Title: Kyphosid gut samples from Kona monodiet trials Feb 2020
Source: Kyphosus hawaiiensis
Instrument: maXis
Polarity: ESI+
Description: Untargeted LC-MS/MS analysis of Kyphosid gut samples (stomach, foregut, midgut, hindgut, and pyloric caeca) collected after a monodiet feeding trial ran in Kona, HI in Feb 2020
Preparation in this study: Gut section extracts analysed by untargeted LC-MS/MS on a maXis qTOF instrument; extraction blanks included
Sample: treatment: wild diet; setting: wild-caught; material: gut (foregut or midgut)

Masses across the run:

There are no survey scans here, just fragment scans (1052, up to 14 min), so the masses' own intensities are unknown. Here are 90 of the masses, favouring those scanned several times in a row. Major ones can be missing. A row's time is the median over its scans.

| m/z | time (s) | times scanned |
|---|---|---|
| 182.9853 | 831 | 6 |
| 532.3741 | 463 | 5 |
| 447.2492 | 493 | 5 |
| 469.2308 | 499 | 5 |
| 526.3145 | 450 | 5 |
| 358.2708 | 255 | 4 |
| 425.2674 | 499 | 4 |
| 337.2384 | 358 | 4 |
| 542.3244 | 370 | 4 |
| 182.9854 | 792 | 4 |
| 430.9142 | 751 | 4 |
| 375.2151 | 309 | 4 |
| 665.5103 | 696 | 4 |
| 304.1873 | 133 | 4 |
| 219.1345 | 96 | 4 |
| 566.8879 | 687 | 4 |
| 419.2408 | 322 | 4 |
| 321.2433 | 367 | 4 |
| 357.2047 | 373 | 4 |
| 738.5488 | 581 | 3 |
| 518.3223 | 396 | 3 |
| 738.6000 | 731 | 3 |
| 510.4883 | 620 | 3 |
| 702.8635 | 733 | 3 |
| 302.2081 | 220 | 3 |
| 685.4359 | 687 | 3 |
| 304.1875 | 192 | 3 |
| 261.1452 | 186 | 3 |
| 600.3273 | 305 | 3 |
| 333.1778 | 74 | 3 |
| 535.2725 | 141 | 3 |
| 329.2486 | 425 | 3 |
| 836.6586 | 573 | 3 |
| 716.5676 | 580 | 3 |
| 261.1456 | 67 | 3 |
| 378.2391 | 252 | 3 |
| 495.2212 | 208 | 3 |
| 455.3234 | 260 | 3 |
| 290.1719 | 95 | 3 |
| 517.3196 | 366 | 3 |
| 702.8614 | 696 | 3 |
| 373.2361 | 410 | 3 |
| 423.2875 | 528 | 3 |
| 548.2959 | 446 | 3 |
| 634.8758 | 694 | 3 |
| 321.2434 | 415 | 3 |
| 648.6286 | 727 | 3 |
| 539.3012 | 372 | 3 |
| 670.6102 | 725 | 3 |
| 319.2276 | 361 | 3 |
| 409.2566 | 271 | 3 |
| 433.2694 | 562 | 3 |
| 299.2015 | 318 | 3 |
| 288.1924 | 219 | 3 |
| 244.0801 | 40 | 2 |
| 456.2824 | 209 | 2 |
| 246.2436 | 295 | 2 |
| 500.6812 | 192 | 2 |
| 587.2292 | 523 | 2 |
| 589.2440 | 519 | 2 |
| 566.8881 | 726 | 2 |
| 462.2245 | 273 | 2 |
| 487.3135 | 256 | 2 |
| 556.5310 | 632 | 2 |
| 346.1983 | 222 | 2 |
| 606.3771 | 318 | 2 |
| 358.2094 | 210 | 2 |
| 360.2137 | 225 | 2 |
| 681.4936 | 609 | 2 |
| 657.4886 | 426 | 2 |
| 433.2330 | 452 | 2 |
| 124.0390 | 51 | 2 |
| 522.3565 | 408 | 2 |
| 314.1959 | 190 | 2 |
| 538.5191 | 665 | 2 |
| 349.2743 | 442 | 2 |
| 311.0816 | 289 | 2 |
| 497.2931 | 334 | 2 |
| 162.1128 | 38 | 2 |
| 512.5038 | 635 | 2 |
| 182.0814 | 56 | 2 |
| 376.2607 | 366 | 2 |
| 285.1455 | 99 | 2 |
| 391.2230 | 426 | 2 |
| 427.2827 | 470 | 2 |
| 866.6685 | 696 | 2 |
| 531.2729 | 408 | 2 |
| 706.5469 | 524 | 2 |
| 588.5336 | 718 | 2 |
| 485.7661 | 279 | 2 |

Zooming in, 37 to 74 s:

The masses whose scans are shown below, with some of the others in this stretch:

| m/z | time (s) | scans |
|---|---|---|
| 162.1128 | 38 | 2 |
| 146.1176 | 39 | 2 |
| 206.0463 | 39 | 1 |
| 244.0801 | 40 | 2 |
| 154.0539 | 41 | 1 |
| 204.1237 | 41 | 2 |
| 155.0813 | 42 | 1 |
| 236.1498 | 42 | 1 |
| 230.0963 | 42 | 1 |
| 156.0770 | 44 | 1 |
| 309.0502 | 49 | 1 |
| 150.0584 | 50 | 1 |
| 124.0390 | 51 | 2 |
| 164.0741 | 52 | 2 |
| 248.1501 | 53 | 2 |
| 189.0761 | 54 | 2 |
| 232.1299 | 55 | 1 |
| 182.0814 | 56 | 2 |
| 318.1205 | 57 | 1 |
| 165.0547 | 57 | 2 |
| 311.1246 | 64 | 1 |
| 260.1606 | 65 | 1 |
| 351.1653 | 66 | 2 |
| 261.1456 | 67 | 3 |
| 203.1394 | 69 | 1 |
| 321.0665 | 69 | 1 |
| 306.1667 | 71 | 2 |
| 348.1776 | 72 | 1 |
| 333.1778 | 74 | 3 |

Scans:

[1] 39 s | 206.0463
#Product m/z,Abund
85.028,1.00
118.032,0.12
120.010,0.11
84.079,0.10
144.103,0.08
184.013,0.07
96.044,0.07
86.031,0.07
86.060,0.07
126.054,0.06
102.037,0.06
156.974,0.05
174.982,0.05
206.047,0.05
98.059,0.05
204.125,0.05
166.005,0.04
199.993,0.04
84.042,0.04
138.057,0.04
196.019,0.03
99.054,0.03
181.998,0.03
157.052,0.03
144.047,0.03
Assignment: Small ions: 86.060 C4H8NO+, 85.028 C4H5O2+. Tentative formulas, best first: C10H8NO4+ 0.16. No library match.

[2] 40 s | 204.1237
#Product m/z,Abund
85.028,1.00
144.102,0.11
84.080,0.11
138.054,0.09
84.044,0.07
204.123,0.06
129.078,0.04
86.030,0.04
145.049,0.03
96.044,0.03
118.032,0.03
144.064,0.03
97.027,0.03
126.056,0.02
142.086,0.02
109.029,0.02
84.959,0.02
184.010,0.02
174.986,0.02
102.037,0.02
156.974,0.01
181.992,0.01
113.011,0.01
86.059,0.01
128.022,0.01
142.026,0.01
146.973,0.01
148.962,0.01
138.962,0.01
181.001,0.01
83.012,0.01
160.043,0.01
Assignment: Composition C9H18NO4+; not identified further. Confidence 1.00.
Assigned peaks:
84.044: C4H6NO+ (loss of C5H12O3)
84.080: C5H10N+ (loss of C4H8O4)
85.028: C4H5O2+ (loss of C5H13NO2)
138.054: C7H8NO2+
144.102: C7H14NO2+ (loss of C2H4O2)
204.123: precursor

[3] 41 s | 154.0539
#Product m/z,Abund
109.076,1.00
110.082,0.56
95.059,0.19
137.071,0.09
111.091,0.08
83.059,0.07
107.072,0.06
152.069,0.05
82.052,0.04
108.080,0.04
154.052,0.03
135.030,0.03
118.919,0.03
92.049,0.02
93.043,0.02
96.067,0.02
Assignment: Small ions: 109.076 C6H9N2+, 95.059 C5H7N2+. No formula scored well. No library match.

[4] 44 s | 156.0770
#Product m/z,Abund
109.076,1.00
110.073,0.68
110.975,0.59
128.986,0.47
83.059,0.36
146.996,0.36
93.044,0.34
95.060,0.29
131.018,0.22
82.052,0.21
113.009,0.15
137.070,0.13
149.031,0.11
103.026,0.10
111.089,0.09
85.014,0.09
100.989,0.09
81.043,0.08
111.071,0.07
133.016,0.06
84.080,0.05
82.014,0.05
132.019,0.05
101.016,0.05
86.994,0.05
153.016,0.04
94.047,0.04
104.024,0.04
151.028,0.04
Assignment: Composition C6H10N3O2+; not identified further.

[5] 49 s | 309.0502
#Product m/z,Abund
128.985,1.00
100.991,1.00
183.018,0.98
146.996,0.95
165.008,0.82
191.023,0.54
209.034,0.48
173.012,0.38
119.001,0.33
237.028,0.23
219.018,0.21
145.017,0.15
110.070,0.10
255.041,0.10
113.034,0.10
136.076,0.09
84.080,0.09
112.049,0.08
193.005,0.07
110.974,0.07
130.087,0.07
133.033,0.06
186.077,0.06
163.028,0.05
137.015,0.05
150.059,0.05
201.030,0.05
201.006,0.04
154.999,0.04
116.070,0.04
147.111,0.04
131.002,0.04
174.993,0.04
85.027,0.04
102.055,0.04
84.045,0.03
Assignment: Likely calcium adduct ion: CaC9H17O9+. Confidence 0.72.

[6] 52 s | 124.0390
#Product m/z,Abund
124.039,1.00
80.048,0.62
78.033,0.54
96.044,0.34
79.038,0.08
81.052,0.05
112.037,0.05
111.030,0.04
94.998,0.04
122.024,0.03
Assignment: nicotinic acid, C6H5NO2, [M+H]+, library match (level 2). SMILES O=C(O)c1cccnc1 The isomer Isonicotinic acid (O=C(O)c1ccncc1) fits about as well.
Assigned peaks:
78.033: C5H4N+ (loss of CH2O2)
80.048: C5H6N+ (loss of CO2)
96.044: C5H6NO+ (loss of CO)
124.039: precursor

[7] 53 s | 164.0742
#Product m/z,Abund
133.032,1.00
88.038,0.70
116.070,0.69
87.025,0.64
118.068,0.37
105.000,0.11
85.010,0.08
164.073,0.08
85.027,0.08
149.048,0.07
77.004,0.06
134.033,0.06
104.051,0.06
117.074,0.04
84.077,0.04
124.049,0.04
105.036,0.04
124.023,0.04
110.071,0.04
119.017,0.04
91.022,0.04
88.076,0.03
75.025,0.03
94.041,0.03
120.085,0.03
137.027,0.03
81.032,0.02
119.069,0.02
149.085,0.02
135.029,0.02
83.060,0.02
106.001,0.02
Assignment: Composition C6H14NO2S+; not identified further. Confidence 1.00.
Assigned peaks:
77.004: C2H5OS+ (loss of C4H9NO)
85.010: C4H5S+
87.025: C4H7S+ (loss of C2H7NO2)
88.038: C3H6NO2+ (loss of C3H8S)
105.000: C3H5O2S+ (loss of C3H9N)
116.070: C5H10NO2+ (loss of CH4S)
118.068: C5H12NS+ (loss of CH2O2)
133.032: C5H9O2S+ (loss of CH5N)
164.073: precursor

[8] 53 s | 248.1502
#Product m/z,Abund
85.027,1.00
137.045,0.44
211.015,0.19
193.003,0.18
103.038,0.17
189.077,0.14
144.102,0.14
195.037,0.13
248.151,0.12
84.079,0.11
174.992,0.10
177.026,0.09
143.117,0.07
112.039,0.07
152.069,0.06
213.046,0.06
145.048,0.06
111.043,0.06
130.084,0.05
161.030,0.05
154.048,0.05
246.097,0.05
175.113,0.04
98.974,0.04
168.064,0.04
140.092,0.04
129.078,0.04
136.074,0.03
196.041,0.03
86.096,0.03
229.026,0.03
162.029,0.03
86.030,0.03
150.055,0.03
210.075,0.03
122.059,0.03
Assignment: Lipid: CAR 4:0;O (C11H21NO5, [M+H]+).
Assigned peaks:
85.027: C4H5O2+ (loss of C7H17NO3)
103.038: C4H7O3+ (loss of C7H15NO2)
111.043: C6H7O2+
112.039: C5H6NO2+
144.102: C7H14NO2+ (loss of C4H8O3)
145.048: C6H9O4+ (loss of C5H13NO)
152.069: C8H10NO2+
248.151: precursor

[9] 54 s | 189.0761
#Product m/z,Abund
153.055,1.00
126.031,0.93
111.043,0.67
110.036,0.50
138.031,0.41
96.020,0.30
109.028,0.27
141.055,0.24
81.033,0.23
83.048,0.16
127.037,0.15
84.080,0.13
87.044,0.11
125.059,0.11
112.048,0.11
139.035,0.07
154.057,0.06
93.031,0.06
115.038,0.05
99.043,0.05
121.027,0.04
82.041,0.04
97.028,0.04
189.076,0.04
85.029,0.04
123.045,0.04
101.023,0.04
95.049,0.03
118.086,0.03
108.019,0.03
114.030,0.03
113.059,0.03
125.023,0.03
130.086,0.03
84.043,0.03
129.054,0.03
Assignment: C8H13O5+ fits the precursor's mass; [M+H]+ of C8H12O5. Structure not assigned.
Assigned peaks:
81.033: C5H5O+ (loss of C3H8O4)
83.048: C5H7O+ (loss of C3H6O4)
87.044: C4H7O2+ (loss of C4H6O3)
96.020: C5H4O2+•
97.028: C5H5O2+ (loss of C3H8O3)
99.043: C5H7O2+ (loss of C3H6O3)
109.028: C6H5O2+
110.036: C6H6O2+•
111.043: C6H7O2+ (loss of C2H6O3)
115.038: C5H7O3+ (loss of C3H6O2)
121.027: C7H5O2+
125.059: C7H9O2+ (loss of CH2O2 + H2O)
126.031: C6H6O3+•
138.031: C7H6O3+•
141.055: C7H9O3+ (loss of CH4O2)
153.055: C8H9O3+ (loss of 2 H2O)
189.076: precursor

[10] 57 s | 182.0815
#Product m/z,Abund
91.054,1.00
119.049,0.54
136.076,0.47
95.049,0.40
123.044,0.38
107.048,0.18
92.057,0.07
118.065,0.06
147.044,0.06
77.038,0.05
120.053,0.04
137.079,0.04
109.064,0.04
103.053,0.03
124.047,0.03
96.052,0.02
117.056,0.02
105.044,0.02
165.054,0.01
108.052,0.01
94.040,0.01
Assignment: Neutral formula C9H11NO3 ([M+H]+); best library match Tyrosine, SMILES C(=O)(O)C(N)Cc1ccc(O)cc1.
Assigned peaks:
77.038: C6H5+ phenyl
91.054: C7H7+ benzyl/tropylium
95.049: C6H7O+ (*c1ccc(O)cc1)
103.053: C8H7+ (loss of CH5NO3)
107.048: C7H7O+ hydroxybenzyl
109.064: C7H9O+ (*Cc1ccc(O)cc1)
118.065: C8H8N+ (loss of CH2O2 + H2O)
119.049: C8H7O+ (loss of CH5NO2)
123.044: C7H7O2+ (loss of C2H5NO)
136.076: C8H10NO+ tyrosine immonium
147.044: C9H7O2+ (loss of H2O + NH3)
165.054: C9H9O3+ (loss of NH3)

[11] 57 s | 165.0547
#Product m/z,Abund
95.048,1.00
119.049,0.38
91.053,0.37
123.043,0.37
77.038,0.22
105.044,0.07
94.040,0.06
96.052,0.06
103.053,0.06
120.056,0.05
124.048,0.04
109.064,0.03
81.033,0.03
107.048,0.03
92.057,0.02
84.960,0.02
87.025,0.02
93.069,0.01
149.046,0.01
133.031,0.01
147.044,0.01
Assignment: Composition C9H9O3+; not identified further. Confidence 1.00.
Assigned peaks:
77.038: C6H5+ (loss of C3H4O3)
91.053: C7H7+ (loss of C2H2O3)
95.048: C6H7O+ (loss of C3H2O2)
103.053: C8H7+ (loss of CH2O3)
119.049: C8H7O+ (loss of CH2O2)
123.043: C7H7O2+ (loss of C2H2O)

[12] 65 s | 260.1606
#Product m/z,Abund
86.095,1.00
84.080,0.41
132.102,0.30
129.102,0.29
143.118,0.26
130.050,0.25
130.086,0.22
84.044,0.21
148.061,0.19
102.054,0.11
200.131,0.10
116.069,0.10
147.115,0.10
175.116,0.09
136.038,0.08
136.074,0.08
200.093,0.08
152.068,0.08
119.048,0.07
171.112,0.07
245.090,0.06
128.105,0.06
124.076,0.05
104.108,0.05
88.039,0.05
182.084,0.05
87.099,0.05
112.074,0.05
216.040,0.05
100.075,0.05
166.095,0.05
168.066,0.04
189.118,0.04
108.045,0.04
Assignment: C11H22N3O4+; most likely C11H21N3O4 as [M+H]+. No structure assigned. Confidence 0.79. Likely class: Carboxylic acids and derivatives.
Assigned peaks:
84.044: C4H6NO+ (loss of C7H16N2O3)
84.080: C5H10N+ (loss of C6H12N2O4)
86.095: C5H12N+ (loss of C6H10N2O4)
88.039: C3H6NO2+ (loss of C8H16N2O2)
100.075: C5H10NO+ (loss of C6H12N2O3)
102.054: C4H8NO2+ (loss of C7H14N2O2)
104.108: C5H14NO+ (loss of C6H8N2O3)
108.045: C6H6NO+
116.069: C5H10NO2+ (loss of C6H12N2O2)
119.048: C8H7O+
124.076: C7H10NO+ (loss of C4H12N2O3)
129.102: C6H13N2O+ (loss of C5H9NO3)
130.050: C5H8NO3+ (loss of C6H14N2O)
130.086: C6H12NO2+ (loss of C5H10N2O2)
132.102: C6H14NO2+ (loss of C5H8N2O2)
143.118: C7H15N2O+ (loss of C4H7NO3)
148.061: C5H10NO4+ (loss of C6H12N2)
168.066: C8H10NO3+
171.112: C8H15N2O2+ (loss of C3H7NO2)
Candidates for C11H21N3O4 [M+H]+, with the chance of each:
leucyl-glutamine, CC(C)CC(N)C(=O)NC(CCC(N)=O)C(=O)O, p=0.08
Gly-Ala-Ile, CCC(C)C(NC(=O)C(C)NC(=O)CN)C(=O)O, p=0.05
Gly-Ile-Ala, CCC(C)C(NC(=O)CN)C(=O)NC(C)C(=O)O, p=0.03
not listed, p=0.84

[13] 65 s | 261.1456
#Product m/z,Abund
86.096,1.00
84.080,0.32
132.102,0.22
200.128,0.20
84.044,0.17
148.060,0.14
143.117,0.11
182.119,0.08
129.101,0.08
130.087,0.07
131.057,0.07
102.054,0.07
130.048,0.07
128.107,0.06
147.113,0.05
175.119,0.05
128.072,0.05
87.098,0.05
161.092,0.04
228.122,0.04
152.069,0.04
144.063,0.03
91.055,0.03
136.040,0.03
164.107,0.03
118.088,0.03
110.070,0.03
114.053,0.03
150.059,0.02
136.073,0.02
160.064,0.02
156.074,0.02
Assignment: C11H21N2O5+; most likely C11H20N2O5 as [M+H]+. No structure assigned. Confidence 0.92.
Assigned peaks:
84.044: C4H6NO+ (loss of C7H15NO4)
84.080: C5H10N+ (loss of C6H11NO5)
86.096: C5H12N+ (loss of C6H9NO5)
102.054: C4H8NO2+ (loss of C7H13NO3)
128.107: C7H14NO+ (loss of C4H7NO4)
129.101: C6H13N2O+ (loss of C5H8O4)
130.087: C6H12NO2+ (loss of C5H9NO3)
132.102: C6H14NO2+ (loss of C5H7NO3)
143.117: C7H15N2O+ (loss of C4H6O4)
147.113: C6H15N2O2+ (loss of C5H6O3)
148.060: C5H10NO4+ (loss of C6H11NO)
152.069: C8H10NO2+
161.092: C6H13N2O3+ (loss of C5H8O2)
200.128: C10H18NO3+ (loss of CH3NO2)
Candidates for C11H20N2O5 [M+H]+, with the chance of each:
gamma-Glutamylleucine, CC(C)CC(NC(=O)CCC(N)C(=O)O)C(=O)O, p=0.22
gamma-Glu-Ile, CCC(C)C(NC(=O)CCC(N)C(=O)O)C(=O)O, p=0.09
2-[[(4S)-4-amino-4-carboxybutanoyl]amino]hexanoic acid, CCCCC(NC(=O)CCC(N)C(=O)O)C(=O)O, p=0.05
Glu-Leu, CC(C)CC(NC(=O)C(N)CCC(=O)O)C(=O)O, p=0.04
not listed, p=0.60

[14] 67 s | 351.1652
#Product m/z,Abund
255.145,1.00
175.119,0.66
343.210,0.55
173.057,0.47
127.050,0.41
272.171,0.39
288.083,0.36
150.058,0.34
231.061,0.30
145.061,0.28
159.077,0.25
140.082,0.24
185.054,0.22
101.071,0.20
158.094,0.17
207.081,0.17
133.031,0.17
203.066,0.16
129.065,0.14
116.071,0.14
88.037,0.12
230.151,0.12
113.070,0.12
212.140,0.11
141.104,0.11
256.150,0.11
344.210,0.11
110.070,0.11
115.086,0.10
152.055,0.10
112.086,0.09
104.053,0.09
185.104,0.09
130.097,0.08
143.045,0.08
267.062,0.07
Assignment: Small ions: 130.097 C5H12N3O+, 129.065 C5H9N2O2+, 127.050 C5H7N2O2+, 116.071 C5H10NO2+, 115.086 C5H11N2O+, 112.086 C5H10N3+, 110.070 C5H8N3+, 101.071 C4H9N2O+. No formula scored well. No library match.

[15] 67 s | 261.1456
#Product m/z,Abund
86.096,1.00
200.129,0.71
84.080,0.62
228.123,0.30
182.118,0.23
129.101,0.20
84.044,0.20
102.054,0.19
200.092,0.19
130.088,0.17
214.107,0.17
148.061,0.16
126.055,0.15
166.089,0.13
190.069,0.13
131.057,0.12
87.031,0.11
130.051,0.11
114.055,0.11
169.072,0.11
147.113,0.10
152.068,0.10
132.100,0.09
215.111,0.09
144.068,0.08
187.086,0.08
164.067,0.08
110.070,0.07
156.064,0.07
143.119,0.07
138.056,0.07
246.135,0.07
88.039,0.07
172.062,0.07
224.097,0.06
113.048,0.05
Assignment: C11H21N2O5+; most likely C11H20N2O5 as [M+H]+. No structure assigned. Confidence 0.93.
Assigned peaks:
84.044: C4H6NO+ (loss of C7H15NO4)
84.080: C5H10N+ (loss of C6H11NO5)
86.096: C5H12N+ (loss of C6H9NO5)
88.039: C3H6NO2+ (loss of C8H15NO3)
102.054: C4H8NO2+ (loss of C7H13NO3)
114.055: C5H8NO2+ (loss of C6H13NO3)
126.055: C6H8NO2+ (loss of C5H13NO3)
129.101: C6H13N2O+ (loss of C5H8O4)
147.113: C6H15N2O2+ (loss of C5H6O3)
156.064: C7H10NO3+ (loss of C4H11NO2)
169.072: C8H11NO3+•
200.092: C9H14NO4+ (loss of C2H7NO)
200.129: C10H18NO3+ (loss of CH3NO2)
214.107: C10H16NO4+ (loss of CH5NO)

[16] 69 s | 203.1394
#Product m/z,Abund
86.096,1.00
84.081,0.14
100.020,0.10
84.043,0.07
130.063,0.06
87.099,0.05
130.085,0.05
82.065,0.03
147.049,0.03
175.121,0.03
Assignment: C9H19N2O3+; most likely C9H18N2O3 as [M+H]+. No structure assigned. Confidence 0.93. Likely class: Carboxylic acids and derivatives.
Assigned peaks:
84.043: C4H6NO+ (loss of C5H13NO2)
84.081: C5H10N+ (loss of C4H9NO3)
86.096: C5H12N+ (loss of C4H7NO3)
130.085: C6H12NO2+ (loss of C3H7NO)
Candidates for C9H18N2O3 [M+H]+, with the chance of each:
Ala-Ile, CCC(C)C(NC(=O)C(C)N)C(=O)O, p=0.11
Ala-Leu, CC(C)CC(NC(=O)C(C)N)C(=O)O, p=0.04
not listed, p=0.85

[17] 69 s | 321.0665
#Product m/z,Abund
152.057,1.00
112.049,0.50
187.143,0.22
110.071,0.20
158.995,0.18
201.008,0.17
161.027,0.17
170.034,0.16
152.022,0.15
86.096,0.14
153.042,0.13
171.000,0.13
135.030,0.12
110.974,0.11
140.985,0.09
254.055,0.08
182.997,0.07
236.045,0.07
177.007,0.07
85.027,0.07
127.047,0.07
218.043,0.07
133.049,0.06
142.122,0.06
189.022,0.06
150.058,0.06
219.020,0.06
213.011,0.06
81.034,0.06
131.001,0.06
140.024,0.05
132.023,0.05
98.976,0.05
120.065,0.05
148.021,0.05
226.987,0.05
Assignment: Small ions: 120.065 C4H10NO3+, 110.071 C5H8N3+, 86.096 C5H12N+, 81.034 C5H5O+. No formula scored well. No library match.

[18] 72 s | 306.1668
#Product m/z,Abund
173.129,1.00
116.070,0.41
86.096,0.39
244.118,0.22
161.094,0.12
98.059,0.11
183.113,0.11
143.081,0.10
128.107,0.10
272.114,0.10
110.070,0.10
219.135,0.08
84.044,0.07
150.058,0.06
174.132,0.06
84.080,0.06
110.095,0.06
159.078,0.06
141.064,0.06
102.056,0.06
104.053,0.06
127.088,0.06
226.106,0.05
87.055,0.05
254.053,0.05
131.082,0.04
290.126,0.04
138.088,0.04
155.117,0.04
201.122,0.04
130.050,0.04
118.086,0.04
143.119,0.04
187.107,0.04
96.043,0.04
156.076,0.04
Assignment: C12H24N3O6+; most likely C12H23N3O6 as [M+H]+. No structure assigned. Confidence 0.92.
Assigned peaks:
84.044: C4H6NO+
84.080: C5H10N+
86.096: C5H12N+
87.055: C3H7N2O+
110.095: C7H12N+ (loss of C5H12N2O6)
116.070: C5H10NO2+ (loss of C7H14N2O4)
128.107: C7H14NO+ (loss of C5H10N2O5)
130.050: C5H8NO3+ (loss of C7H16N2O3)
131.082: C5H11N2O2+ (loss of C7H13NO4)
138.088: C3H12N3O3+ (loss of C9H12O3)
143.081: C6H11N2O2+ (loss of C6H13NO4)
155.117: C8H15N2O+ (loss of C4H9NO5)
161.094: C9H11N3+•
173.129: C8H17N2O2+ (loss of C4H7NO4)
183.113: C9H15N2O2+ (loss of C3H9NO4)
201.122: C9H17N2O3+ (loss of C3H7NO3)
226.106: C11H16NO4+
244.118: C11H18NO5+ (loss of CH6N2O)
Candidates for C12H23N3O6 [M+H]+, with the chance of each:
Ser-Thr-Val, CC(C)C(NC(=O)C(NC(=O)C(N)CO)C(C)O)C(=O)O, p=0.41
not listed, p=0.59

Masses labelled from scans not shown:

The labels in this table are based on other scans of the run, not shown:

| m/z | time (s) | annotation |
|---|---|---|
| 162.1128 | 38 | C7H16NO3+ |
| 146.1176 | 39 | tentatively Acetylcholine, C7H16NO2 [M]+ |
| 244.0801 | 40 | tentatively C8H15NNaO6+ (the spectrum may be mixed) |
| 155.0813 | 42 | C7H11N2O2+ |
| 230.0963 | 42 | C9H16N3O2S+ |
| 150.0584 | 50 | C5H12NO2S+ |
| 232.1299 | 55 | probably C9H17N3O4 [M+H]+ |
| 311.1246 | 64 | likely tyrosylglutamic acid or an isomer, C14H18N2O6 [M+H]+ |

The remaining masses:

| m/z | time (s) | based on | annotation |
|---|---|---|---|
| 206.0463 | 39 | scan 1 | unknown |
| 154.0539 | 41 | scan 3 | unknown |
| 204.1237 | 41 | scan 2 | C9H18NO4+ |
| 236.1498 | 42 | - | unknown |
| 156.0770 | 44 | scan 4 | probably C6H10N3O2+ |
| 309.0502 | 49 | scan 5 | probably a calcium adduct ion |
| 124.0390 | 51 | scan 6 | putatively nicotinic acid or an isomer, C6H5NO2 [M+H]+ |
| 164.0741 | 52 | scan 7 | C6H14NO2S+ |
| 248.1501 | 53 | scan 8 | CAR 4:0;O, C11H21NO5 [M+H]+ |
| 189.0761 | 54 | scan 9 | probably C8H12O5 [M+H]+ |
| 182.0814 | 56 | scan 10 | putatively Tyrosine, C9H11NO3 [M+H]+ |
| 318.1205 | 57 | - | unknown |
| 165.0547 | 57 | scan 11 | C9H9O3+ |
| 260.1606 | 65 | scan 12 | probably C11H21N3O4 [M+H]+ |
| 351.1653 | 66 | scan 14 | unknown |
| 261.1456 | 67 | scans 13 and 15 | probably C11H20N2O5 [M+H]+ |
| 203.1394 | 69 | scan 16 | probably C9H18N2O3 [M+H]+ |
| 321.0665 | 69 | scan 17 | unknown |
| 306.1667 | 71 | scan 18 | probably C12H23N3O6 [M+H]+ |
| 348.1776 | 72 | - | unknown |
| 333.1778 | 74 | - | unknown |